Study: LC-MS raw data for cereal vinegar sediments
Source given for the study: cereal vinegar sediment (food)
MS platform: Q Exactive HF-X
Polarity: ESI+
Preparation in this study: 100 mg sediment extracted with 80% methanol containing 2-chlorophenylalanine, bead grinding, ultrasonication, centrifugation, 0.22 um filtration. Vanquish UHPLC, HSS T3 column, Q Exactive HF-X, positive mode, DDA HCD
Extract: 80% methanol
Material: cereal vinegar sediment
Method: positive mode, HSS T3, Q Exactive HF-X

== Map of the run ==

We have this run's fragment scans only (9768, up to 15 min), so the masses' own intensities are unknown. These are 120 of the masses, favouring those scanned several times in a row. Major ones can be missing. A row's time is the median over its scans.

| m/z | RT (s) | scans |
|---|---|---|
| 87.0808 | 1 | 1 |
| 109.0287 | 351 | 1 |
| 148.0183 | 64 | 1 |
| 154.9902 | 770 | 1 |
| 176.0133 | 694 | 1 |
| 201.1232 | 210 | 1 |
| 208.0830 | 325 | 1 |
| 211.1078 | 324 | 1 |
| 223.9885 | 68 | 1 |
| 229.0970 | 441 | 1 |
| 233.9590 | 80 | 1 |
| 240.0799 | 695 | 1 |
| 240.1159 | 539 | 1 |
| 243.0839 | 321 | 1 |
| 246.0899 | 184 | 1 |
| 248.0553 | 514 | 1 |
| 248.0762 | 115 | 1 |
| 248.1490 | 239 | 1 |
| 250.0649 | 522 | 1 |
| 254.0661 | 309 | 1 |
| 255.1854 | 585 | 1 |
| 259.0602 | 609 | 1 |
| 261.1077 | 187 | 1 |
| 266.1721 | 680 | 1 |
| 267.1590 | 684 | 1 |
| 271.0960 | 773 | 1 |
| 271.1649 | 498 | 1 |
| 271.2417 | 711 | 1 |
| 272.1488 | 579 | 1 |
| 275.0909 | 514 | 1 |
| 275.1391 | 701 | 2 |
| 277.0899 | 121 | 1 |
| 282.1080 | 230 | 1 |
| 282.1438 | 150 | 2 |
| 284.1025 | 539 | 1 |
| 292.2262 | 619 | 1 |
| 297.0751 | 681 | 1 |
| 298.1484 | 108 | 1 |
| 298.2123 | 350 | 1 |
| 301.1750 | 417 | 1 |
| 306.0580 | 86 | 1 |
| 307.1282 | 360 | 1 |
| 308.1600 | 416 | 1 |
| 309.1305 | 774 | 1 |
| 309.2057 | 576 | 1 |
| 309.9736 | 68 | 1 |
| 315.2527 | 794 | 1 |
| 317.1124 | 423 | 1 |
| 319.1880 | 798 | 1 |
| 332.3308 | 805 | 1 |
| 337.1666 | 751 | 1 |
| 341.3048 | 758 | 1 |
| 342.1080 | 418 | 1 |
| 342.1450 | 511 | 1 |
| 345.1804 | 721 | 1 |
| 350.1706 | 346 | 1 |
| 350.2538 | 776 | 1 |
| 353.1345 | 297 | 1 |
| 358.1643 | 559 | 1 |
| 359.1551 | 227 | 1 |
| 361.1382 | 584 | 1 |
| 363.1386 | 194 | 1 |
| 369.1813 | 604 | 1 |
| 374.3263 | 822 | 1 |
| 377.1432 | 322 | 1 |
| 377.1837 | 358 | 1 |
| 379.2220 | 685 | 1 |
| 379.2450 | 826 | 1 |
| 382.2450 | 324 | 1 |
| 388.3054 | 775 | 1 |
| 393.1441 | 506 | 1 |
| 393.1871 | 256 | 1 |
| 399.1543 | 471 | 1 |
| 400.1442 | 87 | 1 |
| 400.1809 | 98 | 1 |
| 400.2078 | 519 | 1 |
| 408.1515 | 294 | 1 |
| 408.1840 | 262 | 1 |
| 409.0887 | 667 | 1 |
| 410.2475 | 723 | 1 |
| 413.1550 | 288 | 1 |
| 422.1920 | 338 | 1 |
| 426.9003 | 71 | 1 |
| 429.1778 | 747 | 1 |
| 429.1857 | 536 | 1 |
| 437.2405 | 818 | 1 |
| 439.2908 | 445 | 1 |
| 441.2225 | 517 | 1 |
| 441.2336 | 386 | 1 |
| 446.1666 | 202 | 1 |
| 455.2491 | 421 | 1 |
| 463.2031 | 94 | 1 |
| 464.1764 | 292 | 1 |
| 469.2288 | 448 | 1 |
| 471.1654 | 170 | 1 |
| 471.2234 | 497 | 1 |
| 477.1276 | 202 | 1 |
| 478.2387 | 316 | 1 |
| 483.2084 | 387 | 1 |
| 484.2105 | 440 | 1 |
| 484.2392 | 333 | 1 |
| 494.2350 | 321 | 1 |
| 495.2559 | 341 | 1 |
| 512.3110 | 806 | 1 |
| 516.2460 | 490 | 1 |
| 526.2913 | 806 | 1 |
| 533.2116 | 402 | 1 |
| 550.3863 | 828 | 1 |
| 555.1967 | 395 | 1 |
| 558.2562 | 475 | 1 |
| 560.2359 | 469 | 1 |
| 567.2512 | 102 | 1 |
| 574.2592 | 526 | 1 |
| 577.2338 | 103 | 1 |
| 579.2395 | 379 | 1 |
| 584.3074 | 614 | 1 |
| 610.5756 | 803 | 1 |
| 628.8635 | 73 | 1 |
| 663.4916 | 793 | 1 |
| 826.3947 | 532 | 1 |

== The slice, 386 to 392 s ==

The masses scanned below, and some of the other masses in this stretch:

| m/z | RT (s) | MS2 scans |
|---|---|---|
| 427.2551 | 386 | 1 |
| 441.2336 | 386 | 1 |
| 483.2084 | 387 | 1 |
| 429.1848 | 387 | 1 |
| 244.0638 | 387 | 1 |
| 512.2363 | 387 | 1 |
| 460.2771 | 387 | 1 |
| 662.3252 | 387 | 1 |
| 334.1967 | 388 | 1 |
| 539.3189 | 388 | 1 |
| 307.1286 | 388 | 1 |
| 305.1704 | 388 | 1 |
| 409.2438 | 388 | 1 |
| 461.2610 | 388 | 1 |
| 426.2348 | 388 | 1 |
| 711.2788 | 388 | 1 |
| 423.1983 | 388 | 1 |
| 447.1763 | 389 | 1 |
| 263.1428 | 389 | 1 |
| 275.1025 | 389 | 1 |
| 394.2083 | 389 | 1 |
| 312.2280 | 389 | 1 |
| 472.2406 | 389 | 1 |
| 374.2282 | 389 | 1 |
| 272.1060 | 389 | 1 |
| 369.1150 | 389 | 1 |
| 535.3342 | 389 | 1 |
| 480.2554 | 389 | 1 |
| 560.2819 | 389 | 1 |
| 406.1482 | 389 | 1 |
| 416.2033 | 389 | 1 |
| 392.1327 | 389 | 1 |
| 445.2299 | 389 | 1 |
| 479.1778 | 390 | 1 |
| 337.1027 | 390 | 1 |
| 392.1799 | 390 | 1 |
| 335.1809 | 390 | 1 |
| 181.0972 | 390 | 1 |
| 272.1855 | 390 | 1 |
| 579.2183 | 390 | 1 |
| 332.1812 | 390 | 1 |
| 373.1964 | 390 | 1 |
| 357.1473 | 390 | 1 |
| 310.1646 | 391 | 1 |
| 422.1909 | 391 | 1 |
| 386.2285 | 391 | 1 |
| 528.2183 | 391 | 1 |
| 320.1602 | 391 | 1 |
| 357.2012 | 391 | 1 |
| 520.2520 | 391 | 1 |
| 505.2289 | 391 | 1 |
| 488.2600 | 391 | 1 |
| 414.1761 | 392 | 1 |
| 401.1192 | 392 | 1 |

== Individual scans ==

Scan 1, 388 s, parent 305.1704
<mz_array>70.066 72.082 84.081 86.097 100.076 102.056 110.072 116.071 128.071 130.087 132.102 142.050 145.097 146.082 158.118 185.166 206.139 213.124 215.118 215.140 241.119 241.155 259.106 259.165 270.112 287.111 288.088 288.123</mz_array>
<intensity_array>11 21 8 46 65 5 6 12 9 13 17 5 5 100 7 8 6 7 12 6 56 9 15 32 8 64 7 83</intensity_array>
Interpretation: C13H25N2O6+; most likely C13H24N2O6 as [M+H]+. No structure assigned. (p = 0.99). Likely class: Carboxylic acids and derivatives.
Assigned peaks:
70.066 = C4H8N+
72.082 = C4H10N+
84.081 = C5H10N+
86.097 = C5H12N+
100.076 = C5H10NO+
102.056 = C4H8NO2+
116.071 = C5H10NO2+
128.071 = C6H10NO2+
130.087 = C6H12NO2+
132.102 = C6H14NO2+
142.050 = C6H8NO3+
145.097 = C6H13N2O2+
146.082 = C6H12NO3+
158.118 = C8H16NO2+
185.166 = C10H21N2O+
206.139 = C9H20NO4+ (loss of C4H5NO2)
213.124 = C10H17N2O3+ (loss of C3H8O3)
215.118 = C13H15N2O+
215.140 = C10H19N2O3+ (loss of C3H6O3)
241.119 = C11H17N2O4+
241.155 = C12H21N2O3+ (loss of CH2O2 + H2O)
259.106 = C11H17NO6+•

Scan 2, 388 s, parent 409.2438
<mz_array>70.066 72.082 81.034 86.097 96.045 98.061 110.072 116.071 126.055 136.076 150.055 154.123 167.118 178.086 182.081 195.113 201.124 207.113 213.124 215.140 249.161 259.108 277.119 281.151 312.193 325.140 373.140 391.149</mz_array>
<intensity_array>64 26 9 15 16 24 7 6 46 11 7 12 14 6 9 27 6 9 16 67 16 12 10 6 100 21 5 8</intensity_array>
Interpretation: C20H33N4O5+; most likely C20H32N4O5 as [M+H]+. No structure assigned. (p = 1.00). Likely class: Polypeptides.
Assigned peaks:
70.066 = C4H8N+
72.082 = C4H10N+
81.034 = C5H5O+
86.097 = C5H12N+
96.045 = C5H6NO+
98.061 = C5H8NO+
110.072 = C5H8N3+
116.071 = C5H10NO2+
126.055 = C6H8NO2+
136.076 = C8H10NO+
150.055 = C8H8NO2+
154.123 = C9H16NO+
167.118 = C9H15N2O+
178.086 = C10H12NO2+
182.081 = C9H12NO3+
195.113 = C10H15N2O2+
201.124 = C9H17N2O3+
207.113 = C11H15N2O2+
213.124 = C10H17N2O3+
215.140 = C10H19N2O3+
249.161 = C14H21N2O2+
277.119 = C14H17N2O4+
281.151 = C14H21N2O4+
312.193 = C15H26N3O4+ (loss of C5H7NO)

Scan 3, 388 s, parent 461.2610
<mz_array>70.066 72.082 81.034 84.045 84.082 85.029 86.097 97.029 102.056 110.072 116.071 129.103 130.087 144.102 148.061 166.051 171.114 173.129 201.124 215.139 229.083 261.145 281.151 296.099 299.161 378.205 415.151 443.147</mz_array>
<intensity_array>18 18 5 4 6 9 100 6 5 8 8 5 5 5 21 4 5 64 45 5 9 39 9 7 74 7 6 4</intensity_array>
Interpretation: C20H37N4O8+; most likely C20H36N4O8 as [M+H]+. No structure assigned. (p = 0.99).
Assigned peaks:
70.066 = C4H8N+
72.082 = C4H10N+
81.034 = C5H5O+
84.045 = C4H6NO+
84.082 = C5H10N+
85.029 = C4H5O2+
86.097 = C5H12N+
97.029 = C5H5O2+
102.056 = C4H8NO2+
110.072 = C5H8N3+
116.071 = C5H10NO2+
129.103 = C6H13N2O+
130.087 = C6H12NO2+
144.102 = C7H14NO2+
148.061 = C5H10NO4+
166.051 = C8H8NO3+
171.114 = C8H15N2O2+
173.129 = C8H17N2O2+
201.124 = C9H17N2O3+
229.083 = C9H13N2O5+
261.145 = C11H21N2O5+
281.151 = C14H21N2O4+
299.161 = C14H23N2O5+
378.205 = C19H28N3O5+

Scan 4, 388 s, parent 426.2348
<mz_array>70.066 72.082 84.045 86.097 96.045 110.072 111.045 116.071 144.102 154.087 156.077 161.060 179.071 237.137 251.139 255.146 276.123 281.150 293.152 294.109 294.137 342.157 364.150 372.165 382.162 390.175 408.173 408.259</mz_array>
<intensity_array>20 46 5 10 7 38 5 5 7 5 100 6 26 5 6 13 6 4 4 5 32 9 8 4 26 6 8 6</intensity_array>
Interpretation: Fragments with one fitting formula: 156.077 C6H10N3O2+, 154.087 C8H12NO2+, 144.102 C7H14NO2+, 111.045 C6H7O2+, 110.072 C5H8N3+, 96.045 C5H6NO+, 86.097 C5H12N+, 72.082 C4H10N+, 70.066 C4H8N+.

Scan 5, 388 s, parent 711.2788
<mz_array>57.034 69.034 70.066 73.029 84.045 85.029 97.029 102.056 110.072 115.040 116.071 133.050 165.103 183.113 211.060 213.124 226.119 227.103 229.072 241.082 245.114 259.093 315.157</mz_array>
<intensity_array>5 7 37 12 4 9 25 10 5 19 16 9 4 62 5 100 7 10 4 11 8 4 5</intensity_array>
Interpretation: Fragments with one fitting formula: 133.050 C5H9O4+, 116.071 C5H10NO2+, 115.040 C5H7O3+, 110.072 C5H8N3+, 102.056 C4H8NO2+, 97.029 C5H5O2+, 85.029 C4H5O2+, 70.066 C4H8N+.

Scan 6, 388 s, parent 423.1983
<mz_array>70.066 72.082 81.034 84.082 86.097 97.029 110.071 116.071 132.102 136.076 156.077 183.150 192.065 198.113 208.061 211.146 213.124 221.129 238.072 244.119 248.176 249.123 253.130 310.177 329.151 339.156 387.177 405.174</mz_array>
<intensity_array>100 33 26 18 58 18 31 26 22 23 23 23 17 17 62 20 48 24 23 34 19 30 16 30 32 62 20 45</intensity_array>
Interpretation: Fragments with one fitting formula: 156.077 C6H10N3O2+, 132.102 C6H14NO2+, 116.071 C5H10NO2+, 110.071 C5H8N3+, 97.029 C5H5O2+, 86.097 C5H12N+, 84.082 C5H10N+, 81.034 C5H5O+, 72.082 C4H10N+, 70.066 C4H8N+. Ranked ion formulas (unconfirmed): C18H27N6O6+, score 0.20.

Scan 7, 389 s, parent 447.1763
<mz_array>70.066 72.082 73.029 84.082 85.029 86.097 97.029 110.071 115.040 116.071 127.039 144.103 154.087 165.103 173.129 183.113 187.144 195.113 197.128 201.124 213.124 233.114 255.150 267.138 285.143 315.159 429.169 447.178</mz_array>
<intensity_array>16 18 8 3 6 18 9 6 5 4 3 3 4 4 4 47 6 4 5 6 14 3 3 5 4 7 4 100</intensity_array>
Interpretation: C22H27N2O8+; most likely C22H26N2O8 as [M+H]+. No structure assigned. This scan alone may not settle the call. (p = 0.70).
Assigned peaks:
70.066 = C4H8N+
72.082 = C4H10N+
73.029 = C3H5O2+
84.082 = C5H10N+
85.029 = C4H5O2+
86.097 = C5H12N+
97.029 = C5H5O2+
115.040 = C5H7O3+
116.071 = C5H10NO2+
127.039 = C6H7O3+
144.103 = C7H14NO2+
154.087 = C8H12NO2+
165.103 = C9H13N2O+
173.129 = C8H17N2O2+
183.113 = C9H15N2O2+
187.144 = C9H19N2O2+
195.113 = C10H15N2O2+
197.128 = C10H17N2O2+
201.124 = C9H17N2O3+
213.124 = C10H17N2O3+
233.114 = C9H17N2O5+
255.150 = C16H19N2O+
429.169 = C22H25N2O7+ (loss of H2O)
447.178 = precursor

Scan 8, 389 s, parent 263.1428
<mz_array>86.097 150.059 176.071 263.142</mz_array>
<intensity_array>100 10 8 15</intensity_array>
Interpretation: Composition C11H23N2O3S+; not identified further. (p = 0.95). Likely class: Carboxylic acids and derivatives.
Assigned peaks:
86.097 = C5H12N+
150.059 = C5H12NO2S+
263.142 = precursor

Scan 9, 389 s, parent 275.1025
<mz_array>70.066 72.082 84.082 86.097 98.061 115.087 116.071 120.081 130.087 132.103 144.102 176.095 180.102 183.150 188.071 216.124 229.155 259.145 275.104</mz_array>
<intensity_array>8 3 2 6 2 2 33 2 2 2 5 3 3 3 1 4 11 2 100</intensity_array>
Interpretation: Best ion formula, uncertain: C14H15N2O4+. Another ion of the same compound would help confirm this. (p = 0.57).
Assigned peaks:
70.066 = C4H8N+
72.082 = C4H10N+
84.082 = C5H10N+
98.061 = C5H8NO+
116.071 = C5H10NO2+
120.081 = C8H10N+
188.071 = C11H10NO2+ (loss of C3H5NO2)
275.104 = precursor

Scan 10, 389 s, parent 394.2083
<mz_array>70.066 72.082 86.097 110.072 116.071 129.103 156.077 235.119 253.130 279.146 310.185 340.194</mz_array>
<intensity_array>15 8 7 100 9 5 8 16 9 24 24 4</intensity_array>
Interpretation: C18H28N5O5+; most likely C18H27N5O5 as [M+H]+. No structure assigned. (p = 0.99). Likely class: Carboxylic acids and derivatives.
Assigned peaks:
70.066 = C4H8N+
72.082 = C4H10N+
86.097 = C5H12N+
110.072 = C5H8N3+
116.071 = C5H10NO2+
129.103 = C6H13N2O+
156.077 = C6H10N3O2+
235.119 = C11H15N4O2+
253.130 = C11H17N4O3+
279.146 = C13H19N4O3+

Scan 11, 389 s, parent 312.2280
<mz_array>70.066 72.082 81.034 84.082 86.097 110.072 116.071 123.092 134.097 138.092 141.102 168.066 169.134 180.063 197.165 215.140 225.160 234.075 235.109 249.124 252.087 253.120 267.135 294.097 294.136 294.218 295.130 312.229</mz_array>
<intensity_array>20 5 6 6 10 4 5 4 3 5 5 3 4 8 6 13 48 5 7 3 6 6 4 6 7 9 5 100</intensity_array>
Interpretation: Best ion formula, uncertain: C16H30N3O3+. (p = 0.82).
Assigned peaks:
70.066 = C4H8N+
72.082 = C4H10N+
81.034 = C5H5O+
84.082 = C5H10N+
86.097 = C5H12N+
110.072 = C5H8N3+
116.071 = C5H10NO2+
123.092 = C7H11N2+
134.097 = C9H12N+
138.092 = C8H12NO+
141.102 = C7H13N2O+
168.066 = C8H10NO3+
169.134 = C9H17N2O+
197.165 = C11H21N2O+
215.140 = C10H19N2O3+ (loss of C6H11N)
225.160 = C12H21N2O2+ (loss of C4H9NO)
312.229 = precursor

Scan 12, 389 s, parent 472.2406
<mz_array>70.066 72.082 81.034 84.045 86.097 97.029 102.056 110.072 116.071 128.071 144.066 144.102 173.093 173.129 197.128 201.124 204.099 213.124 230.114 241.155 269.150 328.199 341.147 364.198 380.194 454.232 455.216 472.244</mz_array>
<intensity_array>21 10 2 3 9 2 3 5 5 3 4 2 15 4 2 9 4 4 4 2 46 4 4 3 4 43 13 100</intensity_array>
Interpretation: Precursor loses NH3 to 455.216, H2O to 454.232. Ranked ion formulas (unconfirmed): C20H34N5O8+, score 0.52. Top candidate: [M+H]+ of C20H33N5O8. Under C20H34N5O8+: fragments: 455.216 C20H31N4O8+, 454.232 C20H32N5O7+, 380.194 C17H26N5O5+, 364.198 C16H30NO8+, 341.147 C14H21N4O6+, 269.150 C13H21N2O4+, 230.114 C9H16N3O4+, 213.124 C10H17N2O3+, 204.099 C7H14N3O4+, 201.124 C9H17N2O3+, 197.128 C10H17N2O2+, 173.129 C8H17N2O2+, 173.093 C7H13N2O3+, 144.102 C7H14NO2+, 144.066 C6H10NO3+, 128.071 C6H10NO2+, 116.071 C5H10NO2+, 110.072 C5H8N3+, 102.056 C4H8NO2+, 97.029 C5H5O2+, 86.097 C5H12N+, 84.045 C4H6NO+, 81.034 C5H5O+, 72.082 C4H10N+, 70.066 C4H8N+.

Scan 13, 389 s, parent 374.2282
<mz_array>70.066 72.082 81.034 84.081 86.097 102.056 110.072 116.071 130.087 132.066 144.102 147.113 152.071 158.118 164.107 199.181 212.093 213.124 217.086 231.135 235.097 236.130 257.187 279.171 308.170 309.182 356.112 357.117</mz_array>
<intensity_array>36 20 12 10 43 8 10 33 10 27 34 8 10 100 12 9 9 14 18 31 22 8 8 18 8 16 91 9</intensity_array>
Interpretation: Best ion formula, uncertain: C17H32N3O6+. (p = 0.57).
Assigned peaks:
70.066 = C4H8N+
72.082 = C4H10N+
81.034 = C5H5O+
84.081 = C5H10N+
86.097 = C5H12N+
102.056 = C4H8NO2+
110.072 = C5H8N3+
116.071 = C5H10NO2+
130.087 = C6H12NO2+
132.066 = C5H10NO3+
144.102 = C7H14NO2+
147.113 = C6H15N2O2+
152.071 = C8H10NO2+
158.118 = C8H16NO2+
164.107 = C10H14NO+
199.181 = C11H23N2O+
212.093 = C10H14NO4+
213.124 = C10H17N2O3+
231.135 = C10H19N2O4+
257.187 = C13H25N2O3+
279.171 = C15H23N2O3+
309.182 = C16H25N2O4+

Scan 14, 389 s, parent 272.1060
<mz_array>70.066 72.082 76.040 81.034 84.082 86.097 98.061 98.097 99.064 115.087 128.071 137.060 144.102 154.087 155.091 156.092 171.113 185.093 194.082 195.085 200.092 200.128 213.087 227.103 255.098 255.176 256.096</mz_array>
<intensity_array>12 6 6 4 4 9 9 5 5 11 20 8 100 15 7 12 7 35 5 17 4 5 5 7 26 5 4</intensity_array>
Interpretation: Ranked ion formulas (unconfirmed): C11H18N3O3S+, score 0.61. Top candidate: [M+H]+ of C11H17N3O3S. Under C11H18N3O3S+: fragment formulas: 200.128 C10H18NO3+, 194.082 C10H12NO3+, 185.093 C8H13N2O3+, 171.113 C8H15N2O2+, 154.087 C8H12NO2+, 144.102 C7H14NO2+, 137.060 C8H9O2+, 128.071 C6H10NO2+, 115.087 C5H11N2O+, 98.097 C6H12N+, 98.061 C5H8NO+, 86.097 C5H12N+, 84.082 C5H10N+, 81.034 C5H5O+, 76.040 C2H6NO2+, 72.082 C4H10N+, 70.066 C4H8N+.

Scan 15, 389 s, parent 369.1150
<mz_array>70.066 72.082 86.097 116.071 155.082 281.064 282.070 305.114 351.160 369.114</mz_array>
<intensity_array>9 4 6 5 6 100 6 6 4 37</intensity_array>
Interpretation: Fragments with one fitting formula: 155.082 C7H11N2O2+, 116.071 C5H10NO2+, 86.097 C5H12N+, 70.066 C4H8N+. Ranked ion formulas (unconfirmed): C13H17N6O7+, score 0.23.

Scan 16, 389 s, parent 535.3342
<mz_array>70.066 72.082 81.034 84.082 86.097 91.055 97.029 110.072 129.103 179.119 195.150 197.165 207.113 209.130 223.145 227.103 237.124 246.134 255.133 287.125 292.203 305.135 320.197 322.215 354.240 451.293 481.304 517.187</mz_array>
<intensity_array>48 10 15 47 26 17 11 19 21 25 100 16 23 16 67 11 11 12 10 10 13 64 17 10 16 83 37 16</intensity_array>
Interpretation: Fragments with one fitting formula: 129.103 C6H13N2O+, 110.072 C5H8N3+, 97.029 C5H5O2+, 91.055 C7H7+, 86.097 C5H12N+, 84.082 C5H10N+.

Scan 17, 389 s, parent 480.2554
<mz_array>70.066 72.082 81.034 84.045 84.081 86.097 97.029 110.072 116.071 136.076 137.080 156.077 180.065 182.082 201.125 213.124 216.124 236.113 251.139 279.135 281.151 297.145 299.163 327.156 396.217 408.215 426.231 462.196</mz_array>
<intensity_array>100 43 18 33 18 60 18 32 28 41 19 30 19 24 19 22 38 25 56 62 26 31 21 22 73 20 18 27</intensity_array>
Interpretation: Best ion formula, uncertain: C20H38N3O10+. Another ion of the same compound would help confirm this. (p = 0.54).
Assigned peaks:
70.066 = C4H8N+
72.082 = C4H10N+
81.034 = C5H5O+
84.045 = C4H6NO+
84.081 = C5H10N+
86.097 = C5H12N+
97.029 = C5H5O2+
110.072 = C5H8N3+
116.071 = C5H10NO2+
136.076 = C8H10NO+
156.077 = C6H10N3O2+
180.065 = C9H10NO3+
182.082 = C9H12NO3+
201.125 = C9H17N2O3+
213.124 = C10H17N2O3+
216.124 = C10H18NO4+
236.113 = C9H18NO6+
251.139 = C13H19N2O3+
408.215 = C20H30N3O6+

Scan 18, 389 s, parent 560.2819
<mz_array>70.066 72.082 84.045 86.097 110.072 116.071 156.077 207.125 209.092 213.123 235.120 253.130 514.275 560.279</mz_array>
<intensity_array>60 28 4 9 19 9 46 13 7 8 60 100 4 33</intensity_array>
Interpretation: C26H38N7O7+; most likely C26H37N7O7 as [M+H]+. No structure assigned. (p = 0.91). Likely class: Polypeptides.
Assigned peaks:
70.066 = C4H8N+
72.082 = C4H10N+
84.045 = C4H6NO+
86.097 = C5H12N+
110.072 = C5H8N3+
116.071 = C5H10NO2+
156.077 = C6H10N3O2+
207.125 = C10H15N4O+
209.092 = C10H13N2O3+
235.120 = C11H15N4O2+
560.279 = precursor

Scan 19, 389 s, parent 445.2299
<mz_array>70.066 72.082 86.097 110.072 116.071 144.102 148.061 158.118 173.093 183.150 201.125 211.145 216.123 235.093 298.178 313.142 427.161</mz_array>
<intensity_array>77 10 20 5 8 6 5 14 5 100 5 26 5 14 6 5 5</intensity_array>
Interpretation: C19H33N4O8+; most likely C19H32N4O8 as [M+H]+. No structure assigned. (p = 0.98). Likely class: Polypeptides.
Assigned peaks:
70.066 = C4H8N+
72.082 = C4H10N+
86.097 = C5H12N+
110.072 = C5H8N3+
116.071 = C5H10NO2+
144.102 = C7H14NO2+
148.061 = C5H10NO4+
158.118 = C8H16NO2+
173.093 = C7H13N2O3+
183.150 = C10H19N2O+
201.125 = C9H17N2O3+
211.145 = C11H19N2O2+
216.123 = C10H18NO4+
235.093 = C8H15N2O6+
298.178 = C14H24N3O4+

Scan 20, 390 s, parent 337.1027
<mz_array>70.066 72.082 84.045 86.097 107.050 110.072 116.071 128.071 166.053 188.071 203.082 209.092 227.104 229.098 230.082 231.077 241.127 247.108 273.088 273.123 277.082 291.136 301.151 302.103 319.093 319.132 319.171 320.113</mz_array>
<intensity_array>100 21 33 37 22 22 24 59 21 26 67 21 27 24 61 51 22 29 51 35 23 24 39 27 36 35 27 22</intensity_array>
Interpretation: Best ion formula, uncertain: C15H17N2O7+. (p = 0.52).
Assigned peaks:
70.066 = C4H8N+
72.082 = C4H10N+
84.045 = C4H6NO+
86.097 = C5H12N+
107.050 = C7H7O+
116.071 = C5H10NO2+
128.071 = C6H10NO2+
166.053 = C11H6N2+•
188.071 = C11H10NO2+
203.082 = C11H11N2O2+
209.092 = C10H13N2O3+
229.098 = C13H13N2O2+
230.082 = C13H12NO3+
231.077 = C12H11N2O3+
247.108 = C13H15N2O3+ (loss of C2H2O4)
273.088 = C14H13N2O4+ (loss of CH2O2 + H2O)
277.082 = C13H13N2O5+ (loss of C2H4O2)
319.093 = C15H15N2O6+ (loss of H2O)

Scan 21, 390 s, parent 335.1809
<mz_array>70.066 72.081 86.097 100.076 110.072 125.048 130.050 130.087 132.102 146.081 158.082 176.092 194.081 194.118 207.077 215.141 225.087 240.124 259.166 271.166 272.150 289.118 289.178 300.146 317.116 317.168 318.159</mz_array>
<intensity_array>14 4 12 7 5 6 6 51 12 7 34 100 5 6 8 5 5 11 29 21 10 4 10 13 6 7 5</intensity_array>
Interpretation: C14H27N2O7+; most likely C14H26N2O7 as [M+H]+. No structure assigned. (p = 0.94). Likely class: Carboxylic acids and derivatives.
Assigned peaks:
70.066 = C4H8N+
72.081 = C4H10N+
86.097 = C5H12N+
100.076 = C5H10NO+
130.050 = C5H8NO3+
130.087 = C6H12NO2+
132.102 = C6H14NO2+
146.081 = C6H12NO3+
158.082 = C7H12NO3+
176.092 = C7H14NO4+
194.118 = C11H16NO2+
215.141 = C10H19N2O3+
240.124 = C12H18NO4+
259.166 = C12H23N2O4+ (loss of C2H4O3)
271.166 = C13H23N2O4+ (loss of CH2O2 + H2O)
272.150 = C13H22NO5+ (loss of CH5NO2)
300.146 = C14H22NO6+ (loss of H2O + NH3)

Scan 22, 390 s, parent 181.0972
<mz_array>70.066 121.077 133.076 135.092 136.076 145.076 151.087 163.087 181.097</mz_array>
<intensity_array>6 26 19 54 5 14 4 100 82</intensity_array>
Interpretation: Composition C9H13N2O2+; not identified further. (p = 0.99).
Assigned peaks:
70.066 = C4H8N+
121.077 = C7H9N2+ (loss of C2H4O2)
133.076 = C8H9N2+ (loss of CH4O2)
135.092 = C8H11N2+ (loss of CH2O2)
136.076 = C8H10NO+ (loss of CH3NO)
145.076 = C9H9N2+ (loss of 2 H2O)
151.087 = C8H11N2O+ (loss of CH2O)
163.087 = C9H11N2O+ (loss of H2O)
181.097 = precursor

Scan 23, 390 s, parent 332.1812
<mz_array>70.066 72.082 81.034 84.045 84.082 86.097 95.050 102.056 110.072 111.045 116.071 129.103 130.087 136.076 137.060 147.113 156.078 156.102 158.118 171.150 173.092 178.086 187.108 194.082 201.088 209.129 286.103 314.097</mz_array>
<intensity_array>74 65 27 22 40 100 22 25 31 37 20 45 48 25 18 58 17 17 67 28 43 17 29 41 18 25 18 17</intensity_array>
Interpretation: Best ion formula, uncertain: C14H26N3O6+. (p = 0.59).
Candidates for C14H25N3O6 [M+H]+, with the chance of each:
Ala-Glu-Ile, CCC(C)C(NC(=O)C(CCC(=O)O)NC(=O)C(C)N)C(=O)O: 0.19
Glu-Ala-Ile, CCC(C)C(NC(=O)C(C)NC(=O)C(N)CCC(=O)O)C(=O)O: 0.07
Ile-Glu-Ala, CCC(C)C(N)C(=O)NC(CCC(=O)O)C(=O)NC(C)C(=O)O: 0.05
Glu-Ala-Leu, CC(C)CC(NC(=O)C(C)NC(=O)C(N)CCC(=O)O)C(=O)O: 0.04
not listed: 0.65
Assigned peaks:
70.066 = C4H8N+
72.082 = C4H10N+
81.034 = C5H5O+
84.045 = C4H6NO+
84.082 = C5H10N+
86.097 = C5H12N+
95.050 = C6H7O+
102.056 = C4H8NO2+
110.072 = C5H8N3+
111.045 = C6H7O2+
116.071 = C5H10NO2+
129.103 = C6H13N2O+
130.087 = C6H12NO2+
136.076 = C8H10NO+
137.060 = C8H9O2+
147.113 = C6H15N2O2+
156.078 = C6H10N3O2+
156.102 = C8H14NO2+
158.118 = C8H16NO2+
171.150 = C9H19N2O+
173.092 = C7H13N2O3+
178.086 = C10H12NO2+
187.108 = C8H15N2O3+
201.088 = C8H13N2O4+
209.129 = C11H17N2O2+

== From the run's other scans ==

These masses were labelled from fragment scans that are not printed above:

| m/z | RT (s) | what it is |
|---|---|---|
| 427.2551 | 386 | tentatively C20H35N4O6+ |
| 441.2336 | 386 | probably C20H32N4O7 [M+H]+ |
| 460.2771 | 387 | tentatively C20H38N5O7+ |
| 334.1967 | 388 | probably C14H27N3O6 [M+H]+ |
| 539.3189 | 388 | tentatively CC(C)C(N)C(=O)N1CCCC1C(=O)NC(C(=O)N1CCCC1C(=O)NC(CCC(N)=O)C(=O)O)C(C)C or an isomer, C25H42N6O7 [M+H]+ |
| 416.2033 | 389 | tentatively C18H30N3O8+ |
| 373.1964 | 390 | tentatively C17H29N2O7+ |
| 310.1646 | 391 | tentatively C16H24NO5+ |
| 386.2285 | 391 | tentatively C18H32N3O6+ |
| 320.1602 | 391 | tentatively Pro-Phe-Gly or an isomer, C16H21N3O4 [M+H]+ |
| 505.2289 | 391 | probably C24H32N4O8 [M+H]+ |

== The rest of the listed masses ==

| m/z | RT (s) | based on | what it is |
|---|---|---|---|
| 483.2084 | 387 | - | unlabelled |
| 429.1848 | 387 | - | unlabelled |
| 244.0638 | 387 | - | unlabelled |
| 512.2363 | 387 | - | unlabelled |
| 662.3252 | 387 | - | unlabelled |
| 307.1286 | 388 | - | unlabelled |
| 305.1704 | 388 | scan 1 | probably C13H24N2O6 [M+H]+ |
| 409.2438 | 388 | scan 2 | probably C20H32N4O5 [M+H]+ |
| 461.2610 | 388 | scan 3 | probably C20H36N4O8 [M+H]+ |
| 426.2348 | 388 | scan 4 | unlabelled |
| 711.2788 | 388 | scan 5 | unlabelled |
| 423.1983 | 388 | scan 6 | unlabelled |
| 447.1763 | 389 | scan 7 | probably C22H26N2O8 [M+H]+ |
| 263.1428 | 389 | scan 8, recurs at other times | C11H23N2O3S+ (perhaps background, or a peak's tail) |
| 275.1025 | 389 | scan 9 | tentatively C14H15N2O4+ |
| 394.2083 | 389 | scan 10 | probably C18H27N5O5 [M+H]+ |
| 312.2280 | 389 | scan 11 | tentatively C16H30N3O3+ |
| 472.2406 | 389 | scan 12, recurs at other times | unlabelled (perhaps background, or a peak's tail) |
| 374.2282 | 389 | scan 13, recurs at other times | tentatively C17H32N3O6+ (perhaps background, or a peak's tail) |
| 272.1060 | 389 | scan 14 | unlabelled |
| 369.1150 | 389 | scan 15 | unlabelled |
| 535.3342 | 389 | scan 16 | unlabelled |
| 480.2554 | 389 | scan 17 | tentatively C20H38N3O10+ |
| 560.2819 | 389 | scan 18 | probably C26H37N7O7 [M+H]+ |
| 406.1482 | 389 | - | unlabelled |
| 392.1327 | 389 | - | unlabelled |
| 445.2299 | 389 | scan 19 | probably C19H32N4O8 [M+H]+ |
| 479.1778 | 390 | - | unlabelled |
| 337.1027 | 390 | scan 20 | tentatively C15H17N2O7+ |
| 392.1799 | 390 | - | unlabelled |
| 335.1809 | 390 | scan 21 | probably C14H26N2O7 [M+H]+ |
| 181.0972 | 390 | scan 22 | C9H13N2O2+ |
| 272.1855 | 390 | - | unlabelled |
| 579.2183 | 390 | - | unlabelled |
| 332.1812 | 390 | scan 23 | tentatively C14H26N3O6+ |
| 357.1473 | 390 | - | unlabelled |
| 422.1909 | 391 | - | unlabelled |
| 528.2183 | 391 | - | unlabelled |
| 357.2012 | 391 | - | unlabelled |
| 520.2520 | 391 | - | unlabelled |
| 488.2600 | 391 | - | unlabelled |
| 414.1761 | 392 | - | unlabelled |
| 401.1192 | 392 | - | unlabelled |